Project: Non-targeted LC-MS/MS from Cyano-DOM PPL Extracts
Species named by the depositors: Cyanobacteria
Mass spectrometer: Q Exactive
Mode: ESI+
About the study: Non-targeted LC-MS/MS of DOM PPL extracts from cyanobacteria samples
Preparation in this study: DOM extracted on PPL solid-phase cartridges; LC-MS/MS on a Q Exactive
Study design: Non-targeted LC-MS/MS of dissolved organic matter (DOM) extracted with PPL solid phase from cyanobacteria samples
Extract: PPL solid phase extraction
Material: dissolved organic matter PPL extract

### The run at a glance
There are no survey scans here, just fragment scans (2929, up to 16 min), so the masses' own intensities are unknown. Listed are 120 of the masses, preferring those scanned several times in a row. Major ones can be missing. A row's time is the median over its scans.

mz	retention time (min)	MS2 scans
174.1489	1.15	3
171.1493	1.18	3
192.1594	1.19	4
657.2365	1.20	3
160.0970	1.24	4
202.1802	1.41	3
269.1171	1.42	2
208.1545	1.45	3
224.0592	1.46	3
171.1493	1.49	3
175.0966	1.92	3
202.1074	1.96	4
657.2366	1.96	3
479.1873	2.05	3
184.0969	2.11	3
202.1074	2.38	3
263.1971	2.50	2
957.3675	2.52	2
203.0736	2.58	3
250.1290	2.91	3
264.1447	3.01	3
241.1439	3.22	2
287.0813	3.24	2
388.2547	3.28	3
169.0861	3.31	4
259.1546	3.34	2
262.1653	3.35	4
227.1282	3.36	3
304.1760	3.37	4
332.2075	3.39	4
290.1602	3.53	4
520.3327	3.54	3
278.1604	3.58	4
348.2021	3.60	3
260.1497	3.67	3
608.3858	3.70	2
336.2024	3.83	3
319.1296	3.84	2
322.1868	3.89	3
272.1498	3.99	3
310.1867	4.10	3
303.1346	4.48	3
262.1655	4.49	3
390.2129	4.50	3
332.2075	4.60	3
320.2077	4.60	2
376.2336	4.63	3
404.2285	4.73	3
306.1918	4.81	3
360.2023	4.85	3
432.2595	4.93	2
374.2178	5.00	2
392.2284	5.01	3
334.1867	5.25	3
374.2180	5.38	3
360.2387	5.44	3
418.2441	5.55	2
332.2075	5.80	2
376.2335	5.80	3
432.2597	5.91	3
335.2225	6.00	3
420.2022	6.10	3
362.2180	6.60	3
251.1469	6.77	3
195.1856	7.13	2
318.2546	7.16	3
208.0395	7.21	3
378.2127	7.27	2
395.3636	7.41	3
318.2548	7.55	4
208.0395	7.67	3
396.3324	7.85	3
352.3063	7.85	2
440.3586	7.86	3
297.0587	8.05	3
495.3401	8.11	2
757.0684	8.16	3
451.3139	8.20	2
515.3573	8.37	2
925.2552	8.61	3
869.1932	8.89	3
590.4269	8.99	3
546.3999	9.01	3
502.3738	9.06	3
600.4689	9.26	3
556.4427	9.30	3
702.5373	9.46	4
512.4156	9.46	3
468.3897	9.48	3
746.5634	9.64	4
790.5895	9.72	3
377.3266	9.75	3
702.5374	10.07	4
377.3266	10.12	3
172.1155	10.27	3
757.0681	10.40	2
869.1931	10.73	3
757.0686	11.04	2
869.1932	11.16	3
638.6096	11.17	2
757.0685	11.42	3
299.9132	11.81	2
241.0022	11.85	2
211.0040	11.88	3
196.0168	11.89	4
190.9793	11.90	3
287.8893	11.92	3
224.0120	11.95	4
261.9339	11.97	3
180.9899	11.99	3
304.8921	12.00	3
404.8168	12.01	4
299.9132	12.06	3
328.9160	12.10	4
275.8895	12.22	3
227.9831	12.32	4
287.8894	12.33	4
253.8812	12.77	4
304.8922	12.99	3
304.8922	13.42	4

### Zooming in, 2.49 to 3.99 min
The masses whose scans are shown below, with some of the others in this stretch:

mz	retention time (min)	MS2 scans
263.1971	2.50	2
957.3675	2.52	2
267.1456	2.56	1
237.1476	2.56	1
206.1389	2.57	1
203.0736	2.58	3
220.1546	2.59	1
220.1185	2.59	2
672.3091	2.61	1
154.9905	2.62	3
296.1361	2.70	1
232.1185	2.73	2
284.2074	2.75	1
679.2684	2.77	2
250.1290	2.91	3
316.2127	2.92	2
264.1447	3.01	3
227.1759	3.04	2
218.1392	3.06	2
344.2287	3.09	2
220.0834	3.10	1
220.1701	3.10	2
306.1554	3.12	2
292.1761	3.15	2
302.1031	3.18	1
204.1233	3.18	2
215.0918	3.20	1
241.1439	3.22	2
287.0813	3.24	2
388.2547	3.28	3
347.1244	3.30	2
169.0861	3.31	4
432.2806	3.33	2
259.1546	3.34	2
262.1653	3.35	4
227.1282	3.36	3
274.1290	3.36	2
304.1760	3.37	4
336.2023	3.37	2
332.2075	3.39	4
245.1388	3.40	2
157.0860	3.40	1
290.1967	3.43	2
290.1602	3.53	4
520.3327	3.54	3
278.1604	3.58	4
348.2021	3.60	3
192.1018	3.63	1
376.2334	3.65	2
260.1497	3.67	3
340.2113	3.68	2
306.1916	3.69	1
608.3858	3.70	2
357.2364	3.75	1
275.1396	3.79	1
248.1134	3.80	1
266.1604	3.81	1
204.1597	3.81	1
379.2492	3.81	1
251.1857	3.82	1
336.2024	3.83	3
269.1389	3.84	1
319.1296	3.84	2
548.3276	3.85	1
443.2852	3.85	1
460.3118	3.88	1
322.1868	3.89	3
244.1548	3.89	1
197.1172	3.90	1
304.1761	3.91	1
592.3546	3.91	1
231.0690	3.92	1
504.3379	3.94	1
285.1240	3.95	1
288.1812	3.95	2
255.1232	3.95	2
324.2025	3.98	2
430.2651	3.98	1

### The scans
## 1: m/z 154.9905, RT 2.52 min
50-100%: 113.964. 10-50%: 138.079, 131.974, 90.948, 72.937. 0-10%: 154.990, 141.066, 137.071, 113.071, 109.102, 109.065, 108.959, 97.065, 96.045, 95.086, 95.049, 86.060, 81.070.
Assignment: Likely inorganic or metal-containing ion. Estimated probability 0.80.

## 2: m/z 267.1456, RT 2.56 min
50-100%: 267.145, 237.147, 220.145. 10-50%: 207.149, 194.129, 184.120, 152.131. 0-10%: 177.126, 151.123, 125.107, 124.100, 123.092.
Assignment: Ranked ion formulas (unconfirmed): C12H19N4O3+ 0.61. If right, neutral C12H18N4O3, [M+H]+.

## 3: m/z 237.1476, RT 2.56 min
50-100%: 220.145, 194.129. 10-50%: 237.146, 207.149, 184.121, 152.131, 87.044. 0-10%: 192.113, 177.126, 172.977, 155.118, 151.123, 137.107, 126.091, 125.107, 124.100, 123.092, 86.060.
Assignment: By mass alone: 87.044 C4H7O2+.

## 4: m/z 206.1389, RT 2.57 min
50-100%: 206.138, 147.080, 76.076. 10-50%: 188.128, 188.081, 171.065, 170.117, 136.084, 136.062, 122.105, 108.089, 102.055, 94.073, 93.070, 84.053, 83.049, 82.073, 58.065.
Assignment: Ion formula C9H20NO4+; adduct and structure open.

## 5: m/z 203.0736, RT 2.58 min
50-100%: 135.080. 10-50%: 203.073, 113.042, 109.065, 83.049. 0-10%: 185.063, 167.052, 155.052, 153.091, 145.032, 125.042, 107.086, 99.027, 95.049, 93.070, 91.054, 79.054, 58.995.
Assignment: Ranked ion formulas (unconfirmed): C9H15O3S+ 0.86. Assuming C9H15O3S+: fragment formulas: 185.063 C9H13O2S+, 167.052 C9H11OS+, 155.052 C8H11OS+, 145.032 C6H9O2S+, 135.080 C9H11O+, 113.042 C6H9S+, 109.065 C7H9O+, 107.086 C8H11+, 95.049 C6H7O+, 93.070 C7H9+, 83.049 C5H7O+, 79.054 C6H7+.

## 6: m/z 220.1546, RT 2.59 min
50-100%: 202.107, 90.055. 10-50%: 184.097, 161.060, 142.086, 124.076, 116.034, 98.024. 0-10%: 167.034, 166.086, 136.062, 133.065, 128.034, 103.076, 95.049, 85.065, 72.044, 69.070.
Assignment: Ion C10H22NO4+, likely [M+H]+ of C10H21NO4; structure open. This scan alone may not settle the call. Estimated probability 0.79.
Assigned peaks:
m/z 69.070 C5H9+
m/z 72.044 C3H6NO+
m/z 85.065 C5H9O+
m/z 90.055 C3H8NO2+
m/z 95.049 C6H7O+
m/z 98.024 C4H4NO2+
m/z 103.076 C5H11O2+
m/z 116.034 C4H6NO3+
m/z 124.076 C7H10NO+
m/z 136.062 C4H10NO4+ (loss of C6H12)
m/z 142.086 C7H12NO2+

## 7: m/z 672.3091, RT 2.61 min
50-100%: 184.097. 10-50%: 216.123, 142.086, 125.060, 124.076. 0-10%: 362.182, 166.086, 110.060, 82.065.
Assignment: Ion C28H50NO17+, likely [M+H]+ of C28H49NO17; structure open. Estimated probability 0.87.
Assigned peaks:
m/z 110.060 C6H8NO+
m/z 124.076 C7H10NO+
m/z 125.060 C7H9O2+
m/z 142.086 C7H12NO2+
m/z 184.097 C9H14NO3+
m/z 216.123 C10H18NO4+
m/z 362.182 C16H28NO8+

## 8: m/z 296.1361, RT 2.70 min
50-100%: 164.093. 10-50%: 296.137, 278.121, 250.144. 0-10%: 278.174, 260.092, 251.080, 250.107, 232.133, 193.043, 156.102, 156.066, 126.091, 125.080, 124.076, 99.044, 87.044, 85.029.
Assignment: Ion C12H18N5O4+, likely [M+H]+ of C12H17N5O4; structure open. Estimated probability 0.91.
Assigned peaks:
m/z 85.029 C4H5O2+
m/z 87.044 C4H7O2+
m/z 99.044 C5H7O2+
m/z 124.076 C7H10NO+
m/z 126.091 C7H12NO+
m/z 156.066 C7H10NO3+
m/z 156.102 C8H14NO2+
m/z 164.093 C7H10N5+
m/z 296.137 C12H18N5O4+ (precursor)
Structure candidates for C12H17N5O4 [M+H]+, most likely first:
N6,N6-Dimethyladenosine, CN(C)c1ncnc2c1ncn2C1OC(CO)C(O)C1O (0.13)
n6-ethyladenosine, CCNc1ncnc2c1ncn2C1OC(CO)C(O)C1O (0.06)
other (0.81)

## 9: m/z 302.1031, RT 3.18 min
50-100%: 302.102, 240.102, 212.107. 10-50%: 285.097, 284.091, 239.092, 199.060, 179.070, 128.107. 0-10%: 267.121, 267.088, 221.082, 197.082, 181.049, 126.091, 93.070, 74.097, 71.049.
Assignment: Tentative composition C16H16NO5+. Estimated probability 0.67.
Assigned peaks:
m/z 71.049 C4H7O+
m/z 93.070 C7H9+
m/z 179.070 C10H11O3+
m/z 181.049 C9H9O4+
m/z 197.082 C10H13O4+
m/z 199.060 C9H11O5+
m/z 212.107 C14H14NO+ (loss of C2H2O4)
m/z 221.082 C12H13O4+ (loss of C4H3NO)
m/z 240.102 C15H14NO2+ (loss of CH2O3)
m/z 284.091 C16H14NO4+ (loss of H2O)
m/z 302.102 C16H16NO5+ (precursor)
Structure candidates for C16H15NO5 [M+H]+, most likely first:
COc1ccc(-c2c(C(=O)O)c(C(=O)O)c3n2CCC3)cc1 (0.26)
other (0.74)

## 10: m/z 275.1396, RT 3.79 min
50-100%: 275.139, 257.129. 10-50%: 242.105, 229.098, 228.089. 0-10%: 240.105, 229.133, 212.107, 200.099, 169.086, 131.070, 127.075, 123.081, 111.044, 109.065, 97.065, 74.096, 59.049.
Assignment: Ion C15H19N2O3+, likely [M+H]+ of C15H18N2O3; structure open. Estimated probability 0.81.
Assigned peaks:
m/z 59.049 C3H7O+
m/z 97.065 C6H9O+
m/z 109.065 C7H9O+
m/z 123.081 C8H11O+
m/z 131.070 C6H11O3+
m/z 169.086 C9H13O3+
m/z 212.107 C14H14NO+ (loss of CH5NO2)
m/z 228.089 C13H12N2O2+•
m/z 229.098 C13H13N2O2+ (loss of C2H6O)
m/z 229.133 C14H17N2O+ (loss of CH2O2)
m/z 242.105 C14H14N2O2+•
m/z 257.129 C15H17N2O2+ (loss of H2O)
m/z 275.139 C15H19N2O3+ (precursor)

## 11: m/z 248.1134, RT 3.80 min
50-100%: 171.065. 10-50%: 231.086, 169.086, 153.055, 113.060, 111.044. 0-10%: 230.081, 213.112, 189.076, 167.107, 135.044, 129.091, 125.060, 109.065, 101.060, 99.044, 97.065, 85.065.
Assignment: Ion C10H18NO6+, likely [M+NH4]+ of C10H14O6; structure open. Estimated probability 0.99.
Assigned peaks:
m/z 85.065 C5H9O+
m/z 97.065 C6H9O+
m/z 99.044 C5H7O2+
m/z 101.060 C5H9O2+
m/z 109.065 C7H9O+
m/z 111.044 C6H7O2+
m/z 113.060 C6H9O2+
m/z 125.060 C7H9O2+
m/z 129.091 C7H13O2+
m/z 135.044 C8H7O2+
m/z 153.055 C8H9O3+
m/z 169.086 C9H13O3+ (loss of CH5NO3)
m/z 171.065 C8H11O4+ (loss of C2H7NO2)
m/z 189.076 C8H13O5+ (loss of C2H5NO)
m/z 231.086 C10H15O6+ (loss of NH3)

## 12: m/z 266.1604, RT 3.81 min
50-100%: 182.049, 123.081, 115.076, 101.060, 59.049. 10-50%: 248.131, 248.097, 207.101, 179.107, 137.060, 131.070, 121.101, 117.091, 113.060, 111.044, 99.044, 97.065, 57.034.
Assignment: Tentative composition C11H24NO6+. Estimated probability 0.58.
Assigned peaks:
m/z 57.034 C3H5O+
m/z 59.049 C3H7O+
m/z 97.065 C6H9O+
m/z 99.044 C5H7O2+
m/z 101.060 C5H9O2+
m/z 111.044 C6H7O2+
m/z 113.060 C6H9O2+
m/z 115.076 C6H11O2+
m/z 117.091 C6H13O2+
m/z 121.101 C9H13+
m/z 123.081 C8H11O+
m/z 131.070 C6H11O3+
m/z 137.060 C8H9O2+

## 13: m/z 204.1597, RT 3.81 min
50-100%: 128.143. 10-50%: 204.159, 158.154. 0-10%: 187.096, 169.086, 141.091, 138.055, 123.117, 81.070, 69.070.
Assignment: Tentatively 3-amino-2-hydroxydecanoic acid, CCCCCCCC(N)C(O)C(=O)O (C10H21NO3, [M+H]+). Estimated probability 0.63.
Assigned peaks:
m/z 128.143 C8H18N+ (loss of C2H4O3)
m/z 141.091 C8H13O2+
m/z 158.154 C9H20NO+ (loss of CH2O2)
m/z 204.159 C10H22NO3+ (precursor)
Structure candidates for C10H21NO3 [M+H]+, most likely first:
3-amino-2-hydroxydecanoic acid, CCCCCCCC(N)C(O)C(=O)O (0.63)
other (0.37)

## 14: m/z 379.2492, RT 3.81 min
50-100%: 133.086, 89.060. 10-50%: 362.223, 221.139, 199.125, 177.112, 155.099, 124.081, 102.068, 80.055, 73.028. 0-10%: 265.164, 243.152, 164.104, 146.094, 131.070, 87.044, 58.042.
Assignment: Tentative composition C22H35O5+. Estimated probability 0.74.
Assigned peaks:
m/z 73.028 C3H5O2+
m/z 87.044 C4H7O2+

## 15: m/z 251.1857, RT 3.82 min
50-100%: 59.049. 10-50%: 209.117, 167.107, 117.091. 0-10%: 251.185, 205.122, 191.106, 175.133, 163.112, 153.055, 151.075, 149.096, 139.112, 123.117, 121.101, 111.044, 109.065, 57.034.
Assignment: Ion C12H27O5+, likely [M+H]+ of C12H26O5; structure open. Estimated probability 0.99.
Assigned peaks:
m/z 57.034 C3H5O+
m/z 59.049 C3H7O+
m/z 117.091 C6H13O2+
m/z 123.117 C9H15+
m/z 139.112 C9H15O+
m/z 149.096 C10H13O+
m/z 167.107 C10H15O2+
m/z 251.185 C12H27O5+ (precursor)
Structure candidates for C12H26O5 [M+H]+, most likely first:
Tetrapropylene glycol, CC(O)COC(C)COC(C)COC(C)CO (0.48)
CC(O)COCC(C)OC(C)COCC(C)O (0.07)
3-[3-[3-(3-hydroxypropoxy)propoxy]propoxy]propan-1-ol, OCCCOCCCOCCCOCCCO (0.07)
1-[2-[2-(2-hydroxypropoxy)propoxy]propoxy]propan-2-ol, CC(O)COCC(C)OCC(C)OCC(C)O (0.03)
other (0.35)

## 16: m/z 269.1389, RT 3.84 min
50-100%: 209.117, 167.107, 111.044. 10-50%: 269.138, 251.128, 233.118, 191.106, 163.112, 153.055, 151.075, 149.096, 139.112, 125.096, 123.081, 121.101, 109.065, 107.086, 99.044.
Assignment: Ion formula C14H21O5+; adduct and structure open. This ion alone may not settle the call. Estimated probability 0.98.
Assigned peaks:
m/z 99.044 C5H7O2+
m/z 107.086 C8H11+
m/z 109.065 C7H9O+
m/z 111.044 C6H7O2+
m/z 121.101 C9H13+
m/z 123.081 C8H11O+
m/z 125.096 C8H13O+
m/z 139.112 C9H15O+
m/z 149.096 C10H13O+
m/z 151.075 C9H11O2+
m/z 153.055 C8H9O3+
m/z 163.112 C11H15O+
m/z 167.107 C10H15O2+
m/z 191.106 C12H15O2+ (loss of C2H6O3)
m/z 209.117 C12H17O3+ (loss of C2H4O2)
m/z 233.118 C14H17O3+ (loss of 2 H2O)
m/z 251.128 C14H19O4+ (loss of H2O)
m/z 269.138 C14H21O5+ (precursor)

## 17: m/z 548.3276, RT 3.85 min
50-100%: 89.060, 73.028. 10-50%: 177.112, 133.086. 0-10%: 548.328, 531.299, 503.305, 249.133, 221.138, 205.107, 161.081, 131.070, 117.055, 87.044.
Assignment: Ion C23H50NO13+, likely [M+NH4]+ of C23H46O13; structure open. Estimated probability 0.88.
Assigned peaks:
m/z 73.028 C3H5O2+
m/z 87.044 C4H7O2+
m/z 89.060 C4H9O2+
m/z 117.055 C5H9O3+
m/z 133.086 C6H13O3+
m/z 177.112 C8H17O4+
m/z 205.107 C9H17O5+
m/z 503.305 C22H47O12+ (loss of CH3NO)
m/z 531.299 C23H47O13+ (loss of NH3)
m/z 548.328 C23H50NO13+ (precursor)
Structure candidates for C23H46O13 [M+NH4]+, most likely first:
O=COCCOCCOCCOCCOCCOCCOCCOCCOCCOCCOCCO (in silico) (0.20)
other (0.80)

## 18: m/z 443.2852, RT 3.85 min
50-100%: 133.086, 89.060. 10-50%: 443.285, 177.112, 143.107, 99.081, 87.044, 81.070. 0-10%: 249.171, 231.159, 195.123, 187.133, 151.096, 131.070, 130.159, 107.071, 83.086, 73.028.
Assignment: Ion C20H43O10+, likely [M+H]+ of C20H42O10; structure open. Estimated probability 0.97. Class: Organooxygen compounds.
Assigned peaks:
m/z 73.028 C3H5O2+
m/z 81.070 C6H9+
m/z 87.044 C4H7O2+
m/z 89.060 C4H9O2+
m/z 99.081 C6H11O+
m/z 107.071 C4H11O3+
m/z 133.086 C6H13O3+
m/z 143.107 C8H15O2+
m/z 151.096 C6H15O4+
m/z 177.112 C8H17O4+
m/z 187.133 C10H19O3+
m/z 195.123 C8H19O5+
m/z 231.159 C12H23O4+
m/z 443.285 C20H43O10+ (precursor)
Structure candidates for C20H42O10 [M+H]+, most likely first:
CCC(CO)(COCCOCCOCCO)COCCOCCOCCOCCO (in silico) (0.08)
CCC(COCCOCCO)(COCCOCCO)COCCOCCOCCO (0.07)
CCC(O)COCCOCCOCCOCCOCCOCCOCCOCCO (0.04)
OCCOCCOCCOCCOCCCCC(O)COCCOCCOCCO (in silico) (0.03)
other (0.78)

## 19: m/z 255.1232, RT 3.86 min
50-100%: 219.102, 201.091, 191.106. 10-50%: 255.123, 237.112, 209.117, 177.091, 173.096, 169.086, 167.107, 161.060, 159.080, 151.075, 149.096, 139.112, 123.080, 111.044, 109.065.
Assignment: Ion formula C13H19O5+; adduct and structure open. Estimated probability 1.00.
Assigned peaks:
m/z 109.065 C7H9O+
m/z 111.044 C6H7O2+
m/z 123.080 C8H11O+
m/z 139.112 C9H15O+
m/z 149.096 C10H13O+
m/z 151.075 C9H11O2+
m/z 159.080 C11H11O+
m/z 161.060 C10H9O2+
m/z 167.107 C10H15O2+ (loss of C3H4O3)
m/z 169.086 C9H13O3+ (loss of C4H6O2)
m/z 173.096 C12H13O+
m/z 177.091 C11H13O2+ (loss of C2H6O3)
m/z 191.106 C12H15O2+ (loss of CH2O2 + H2O)
m/z 201.091 C13H13O2+ (loss of 3 H2O)
m/z 209.117 C12H17O3+ (loss of CH2O2)
m/z 219.102 C13H15O3+ (loss of 2 H2O)
m/z 237.112 C13H17O4+ (loss of H2O)
m/z 255.123 C13H19O5+ (precursor)

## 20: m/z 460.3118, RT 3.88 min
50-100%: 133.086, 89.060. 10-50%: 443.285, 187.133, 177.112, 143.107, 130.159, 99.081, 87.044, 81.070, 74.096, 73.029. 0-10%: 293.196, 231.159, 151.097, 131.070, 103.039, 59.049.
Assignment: Appears at about the same time as scan 18, and the two masses fit one molecule, C20H42O10, as [M+H]+ there and [M+NH4]+ here. That would make the ion C20H46NO10+.
Assigned peaks:
m/z 59.049 C3H7O+
m/z 73.029 C3H5O2+
m/z 81.070 C6H9+
m/z 87.044 C4H7O2+
m/z 89.060 C4H9O2+
m/z 99.081 C6H11O+
m/z 103.039 C4H7O3+
m/z 131.070 C6H11O3+
m/z 133.086 C6H13O3+
m/z 143.107 C8H15O2+
m/z 151.097 C6H15O4+
m/z 177.112 C8H17O4+
m/z 187.133 C10H19O3+
m/z 231.159 C12H23O4+
m/z 443.285 C20H43O10+ (loss of NH3)

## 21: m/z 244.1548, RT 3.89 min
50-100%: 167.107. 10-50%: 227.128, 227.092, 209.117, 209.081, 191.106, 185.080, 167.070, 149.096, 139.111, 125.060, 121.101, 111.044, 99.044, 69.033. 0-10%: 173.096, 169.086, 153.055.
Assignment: Ion formula C12H22NO4+; adduct and structure open. Estimated probability 1.00.
Assigned peaks:
m/z 69.033 C4H5O+
m/z 99.044 C5H7O2+
m/z 111.044 C6H7O2+
m/z 121.101 C9H13+
m/z 125.060 C7H9O2+
m/z 139.111 C9H15O+
m/z 149.096 C10H13O+
m/z 167.070 C9H11O3+
m/z 167.107 C10H15O2+ (loss of C2H7NO2)
m/z 169.086 C9H13O3+ (loss of C3H9NO)
m/z 173.096 C12H13O+
m/z 185.080 C9H13O4+ (loss of C3H9N)
m/z 191.106 C12H15O2+ (loss of 2 H2O + NH3)
m/z 209.117 C12H17O3+ (loss of H2O + NH3)
m/z 227.128 C12H19O4+ (loss of NH3)

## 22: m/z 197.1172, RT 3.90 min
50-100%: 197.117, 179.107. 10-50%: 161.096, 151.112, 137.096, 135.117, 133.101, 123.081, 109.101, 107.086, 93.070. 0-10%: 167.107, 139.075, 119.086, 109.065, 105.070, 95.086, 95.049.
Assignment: C11H16O3, seen as [M+H]+. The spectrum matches Loliolide, C12(C)CC(O)CC(C)(C)C1=CC(=O)O2 (MSI level 2). No standard was run, so an isomer is possible.
Assigned peaks:
m/z 93.070 C7H9+
m/z 95.049 C6H7O+
m/z 95.086 C7H11+
m/z 105.070 C8H9+ (loss of C3H8O3)
m/z 107.086 C8H11+ (loss of C3H6O3)
m/z 109.065 C7H9O+ (loss of C4H8O2)
m/z 109.101 C8H13+ (loss of C3H4O3)
m/z 119.086 C9H11+ (loss of C2H6O3)
m/z 123.081 C8H11O+ (loss of C3H6O2)
m/z 133.101 C10H13+ (loss of CH2O2 + H2O)
m/z 135.117 C10H15+ (loss of CH2O3)
m/z 137.096 C9H13O+ (loss of C2H4O2)
m/z 151.112 C10H15O+ (loss of CH2O2)
m/z 161.096 C11H13O+ (loss of 2 H2O)
m/z 179.107 C11H15O2+ (loss of H2O)
m/z 197.117 C11H17O3+ (precursor)

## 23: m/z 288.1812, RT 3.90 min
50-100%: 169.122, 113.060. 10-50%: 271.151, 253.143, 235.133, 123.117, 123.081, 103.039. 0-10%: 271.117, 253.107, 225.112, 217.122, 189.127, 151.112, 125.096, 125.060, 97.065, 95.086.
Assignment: Ion C14H26NO5+, likely [M+NH4]+ of C14H22O5; structure open. Estimated probability 0.98.
Assigned peaks:
m/z 95.086 C7H11+
m/z 97.065 C6H9O+
m/z 103.039 C4H7O3+
m/z 113.060 C6H9O2+
m/z 123.081 C8H11O+
m/z 123.117 C9H15+
m/z 125.060 C7H9O2+
m/z 125.096 C8H13O+
m/z 151.112 C10H15O+
m/z 169.122 C10H17O2+
m/z 189.127 C13H17O+
m/z 217.122 C14H17O2+
m/z 225.112 C12H17O4+
m/z 235.133 C14H19O3+ (loss of 2 H2O + NH3)
m/z 253.143 C14H21O4+ (loss of H2O + NH3)

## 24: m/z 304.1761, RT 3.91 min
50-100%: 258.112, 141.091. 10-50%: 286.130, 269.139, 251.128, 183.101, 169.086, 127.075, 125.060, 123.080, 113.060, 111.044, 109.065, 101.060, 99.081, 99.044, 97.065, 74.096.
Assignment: Ion formula C14H26NO6+; adduct and structure open. Estimated probability 0.99.
Assigned peaks:
m/z 97.065 C6H9O+
m/z 99.044 C5H7O2+
m/z 99.081 C6H11O+
m/z 101.060 C5H9O2+
m/z 109.065 C7H9O+
m/z 111.044 C6H7O2+
m/z 113.060 C6H9O2+
m/z 123.080 C8H11O+
m/z 125.060 C7H9O2+
m/z 127.075 C7H11O2+
m/z 141.091 C8H13O2+
m/z 169.086 C9H13O3+
m/z 183.101 C10H15O3+
m/z 251.128 C14H19O4+ (loss of 2 H2O + NH3)
m/z 269.139 C14H21O5+ (loss of H2O + NH3)

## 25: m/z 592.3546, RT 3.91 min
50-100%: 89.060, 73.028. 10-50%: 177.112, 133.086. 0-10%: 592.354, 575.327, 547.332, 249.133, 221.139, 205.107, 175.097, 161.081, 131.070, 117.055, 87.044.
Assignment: Ion C25H54NO14+, likely [M+NH4]+ of C25H50O14; structure open. Estimated probability 0.98. Class: Carboxylic acids and derivatives.
Assigned peaks:
m/z 73.028 C3H5O2+
m/z 87.044 C4H7O2+
m/z 89.060 C4H9O2+
m/z 133.086 C6H13O3+
m/z 177.112 C8H17O4+
m/z 205.107 C9H17O5+
m/z 575.327 C25H51O14+ (loss of NH3)
m/z 592.354 C25H54NO14+ (precursor)
Structure candidates for C25H50O14 [M+NH4]+, most likely first:
O=COCCOCCOCCOCCOCCOCCOCCOCCOCCOCCOCCOCCO (in silico) (0.19)
COC(=O)COCCOCCOCCOCCOCCOCCOCCOCCOCCOCCOCCO (0.05)
O=C(O)CCOCCOCCOCCOCCOCCOCCOCCOCCOCCOCCOCCO (0.04)
other (0.72)

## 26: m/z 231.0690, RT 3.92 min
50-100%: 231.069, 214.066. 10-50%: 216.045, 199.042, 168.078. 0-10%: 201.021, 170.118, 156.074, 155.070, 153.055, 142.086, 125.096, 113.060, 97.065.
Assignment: Ion C10H15O4S+, likely [M+H]+ of C10H14O4S; structure open. Estimated probability 0.97.
Assigned peaks:
m/z 153.055 C8H9O3+ (loss of C2H6OS)
m/z 155.070 C8H11O3+ (loss of C2H4OS)
m/z 168.078 C9H12O3+•
m/z 199.042 C9H11O3S+ (loss of CH4O)
m/z 201.021 C8H9O4S+ (loss of C2H6)
m/z 214.066 C10H14O3S+•
m/z 216.045 C9H12O4S+•
m/z 231.069 C10H15O4S+ (precursor)
Structure candidates for C10H14O4S [M+H]+, most likely first:
1,2,3-trimethoxy-5-methylsulfinylbenzene, COc1cc(S(C)=O)cc(OC)c1OC (0.14)
COc1cc(OC)c([S+](C)[O-])cc1OC (in silico) (0.09)
COc1cc([S+](C)[O-])c(C)c(O)c1OC (in silico) (0.03)
other (0.74)

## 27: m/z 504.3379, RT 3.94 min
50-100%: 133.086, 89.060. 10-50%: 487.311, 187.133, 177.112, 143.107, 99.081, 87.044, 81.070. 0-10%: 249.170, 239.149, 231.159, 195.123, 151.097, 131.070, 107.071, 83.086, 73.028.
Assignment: Ion C22H50NO11+, likely [M+NH4]+ of C22H46O11; structure open. Estimated probability 1.00.
Assigned peaks:
m/z 73.028 C3H5O2+
m/z 81.070 C6H9+
m/z 87.044 C4H7O2+
m/z 89.060 C4H9O2+
m/z 99.081 C6H11O+
m/z 133.086 C6H13O3+
m/z 143.107 C8H15O2+
m/z 151.097 C6H15O4+
m/z 177.112 C8H17O4+
m/z 187.133 C10H19O3+
m/z 195.123 C8H19O5+
m/z 231.159 C12H23O4+
m/z 239.149 C10H23O6+
m/z 487.311 C22H47O11+ (loss of NH3)

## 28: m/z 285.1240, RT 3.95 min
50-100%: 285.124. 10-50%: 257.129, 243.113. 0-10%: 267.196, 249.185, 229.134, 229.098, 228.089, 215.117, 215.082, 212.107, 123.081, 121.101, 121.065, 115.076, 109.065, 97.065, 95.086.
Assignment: Ion formula C16H17N2O3+; adduct and structure open. Estimated probability 0.98.
Assigned peaks:
m/z 95.086 C7H11+
m/z 97.065 C6H9O+
m/z 109.065 C7H9O+
m/z 115.076 C6H11O2+
m/z 121.065 C8H9O+
m/z 121.101 C9H13+
m/z 123.081 C8H11O+
m/z 212.107 C14H14NO+ (loss of C2H3NO2)
m/z 215.082 C12H11N2O2+ (loss of C4H6O)
m/z 215.117 C13H15N2O+ (loss of C3H2O2)
m/z 228.089 C13H12N2O2+•
m/z 229.098 C13H13N2O2+ (loss of C3H4O)
m/z 229.134 C14H17N2O+ (loss of C2O2)
m/z 243.113 C14H15N2O2+ (loss of C2H2O)
m/z 257.129 C15H17N2O2+ (loss of CO)
m/z 285.124 C16H17N2O3+ (precursor)

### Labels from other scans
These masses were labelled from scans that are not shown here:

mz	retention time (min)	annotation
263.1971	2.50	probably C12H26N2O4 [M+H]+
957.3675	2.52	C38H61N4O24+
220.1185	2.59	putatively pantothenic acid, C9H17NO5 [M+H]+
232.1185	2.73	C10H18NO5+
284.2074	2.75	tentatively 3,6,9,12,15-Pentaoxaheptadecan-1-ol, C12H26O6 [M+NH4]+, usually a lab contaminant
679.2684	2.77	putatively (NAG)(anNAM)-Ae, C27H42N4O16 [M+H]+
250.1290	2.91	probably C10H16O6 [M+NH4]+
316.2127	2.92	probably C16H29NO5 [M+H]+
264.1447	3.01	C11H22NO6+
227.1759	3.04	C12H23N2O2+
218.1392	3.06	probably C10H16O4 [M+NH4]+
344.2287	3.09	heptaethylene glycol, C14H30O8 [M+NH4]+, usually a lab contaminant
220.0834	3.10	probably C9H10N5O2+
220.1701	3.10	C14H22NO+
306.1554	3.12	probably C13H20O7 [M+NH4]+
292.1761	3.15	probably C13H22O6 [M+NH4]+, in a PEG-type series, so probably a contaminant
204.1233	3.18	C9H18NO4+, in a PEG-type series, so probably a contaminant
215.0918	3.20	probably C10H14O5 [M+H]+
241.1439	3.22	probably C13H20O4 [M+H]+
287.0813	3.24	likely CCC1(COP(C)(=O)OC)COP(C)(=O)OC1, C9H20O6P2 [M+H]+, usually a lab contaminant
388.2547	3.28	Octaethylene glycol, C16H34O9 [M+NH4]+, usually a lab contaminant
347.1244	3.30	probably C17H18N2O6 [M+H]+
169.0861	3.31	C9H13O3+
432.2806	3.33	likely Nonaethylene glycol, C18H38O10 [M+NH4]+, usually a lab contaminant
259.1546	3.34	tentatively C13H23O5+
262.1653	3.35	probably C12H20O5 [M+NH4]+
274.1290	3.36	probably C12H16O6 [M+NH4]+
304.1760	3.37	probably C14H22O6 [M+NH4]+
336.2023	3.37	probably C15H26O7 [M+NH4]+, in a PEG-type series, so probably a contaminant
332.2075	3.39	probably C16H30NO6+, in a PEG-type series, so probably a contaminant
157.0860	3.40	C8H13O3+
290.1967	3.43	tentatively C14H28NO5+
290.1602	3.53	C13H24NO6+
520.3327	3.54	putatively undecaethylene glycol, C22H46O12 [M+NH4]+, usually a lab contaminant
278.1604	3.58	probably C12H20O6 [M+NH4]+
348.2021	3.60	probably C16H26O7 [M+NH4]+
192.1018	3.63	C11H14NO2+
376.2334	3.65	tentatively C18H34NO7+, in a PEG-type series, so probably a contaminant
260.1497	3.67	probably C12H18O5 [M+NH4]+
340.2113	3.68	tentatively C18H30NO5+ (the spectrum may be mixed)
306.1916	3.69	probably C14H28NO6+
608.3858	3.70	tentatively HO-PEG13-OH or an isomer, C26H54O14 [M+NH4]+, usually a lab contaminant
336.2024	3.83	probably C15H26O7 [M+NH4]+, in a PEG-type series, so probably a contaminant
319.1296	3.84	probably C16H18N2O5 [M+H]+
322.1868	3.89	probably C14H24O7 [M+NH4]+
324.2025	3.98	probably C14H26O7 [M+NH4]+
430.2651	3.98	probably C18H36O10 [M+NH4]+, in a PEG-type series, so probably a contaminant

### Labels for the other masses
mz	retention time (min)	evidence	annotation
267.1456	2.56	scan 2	unassigned
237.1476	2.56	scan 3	unassigned
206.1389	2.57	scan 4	probably C9H20NO4+
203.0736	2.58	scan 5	unassigned
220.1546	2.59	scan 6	probably C10H21NO4 [M+H]+
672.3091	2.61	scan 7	probably C28H49NO17 [M+H]+
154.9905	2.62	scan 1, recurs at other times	probably an inorganic or metal-containing ion (perhaps background, or a peak's tail)
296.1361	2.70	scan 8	probably C12H17N5O4 [M+H]+
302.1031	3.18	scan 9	tentatively C16H16NO5+
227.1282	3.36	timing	probably [M+H-H2O]+ of the molecule that gives 262.1653 (C12H20O5)
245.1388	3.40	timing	probably [M+H]+ of the molecule that gives 262.1653 (C12H20O5)
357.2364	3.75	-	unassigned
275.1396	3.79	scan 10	probably C15H18N2O3 [M+H]+
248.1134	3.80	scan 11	probably C10H14O6 [M+NH4]+
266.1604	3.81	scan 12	tentatively C11H24NO6+
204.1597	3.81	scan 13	tentatively 3-amino-2-hydroxydecanoic acid, C10H21NO3 [M+H]+
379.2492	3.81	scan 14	tentatively C22H35O5+, in a PEG-type series, so probably a contaminant
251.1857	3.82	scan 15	probably C12H26O5 [M+H]+
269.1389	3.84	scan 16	probably C14H21O5+
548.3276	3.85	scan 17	probably C23H46O13 [M+NH4]+, in a PEG-type series, so probably a contaminant
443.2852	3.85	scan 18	probably C20H42O10 [M+H]+
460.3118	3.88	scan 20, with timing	probably [M+NH4]+ of the molecule that gives 443.2852 (C20H42O10)
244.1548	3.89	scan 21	C12H22NO4+, in a PEG-type series, so probably a contaminant
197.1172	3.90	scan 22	putatively Loliolide, C11H16O3 [M+H]+
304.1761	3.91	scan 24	C14H26NO6+
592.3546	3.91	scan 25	probably C25H50O14 [M+NH4]+, in a PEG-type series, so probably a contaminant
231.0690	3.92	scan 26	probably C10H14O4S [M+H]+
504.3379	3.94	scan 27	probably C22H46O11 [M+NH4]+, in a PEG-type series, so probably a contaminant
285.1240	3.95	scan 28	C16H17N2O3+
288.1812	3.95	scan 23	probably C14H22O5 [M+NH4]+, in a PEG-type series, so probably a contaminant
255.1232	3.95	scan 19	C13H19O5+

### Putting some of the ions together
- At 3.35 min, 3 masses probably come from one molecule, C12H20O5: 262.1653 [M+NH4]+, 245.1388 [M+H]+ and 227.1282 [M+H-H2O]+.
- At 3.85 min, 2 masses probably come from one molecule, C20H42O10: 443.2852 [M+H]+ and 460.3118 [M+NH4]+.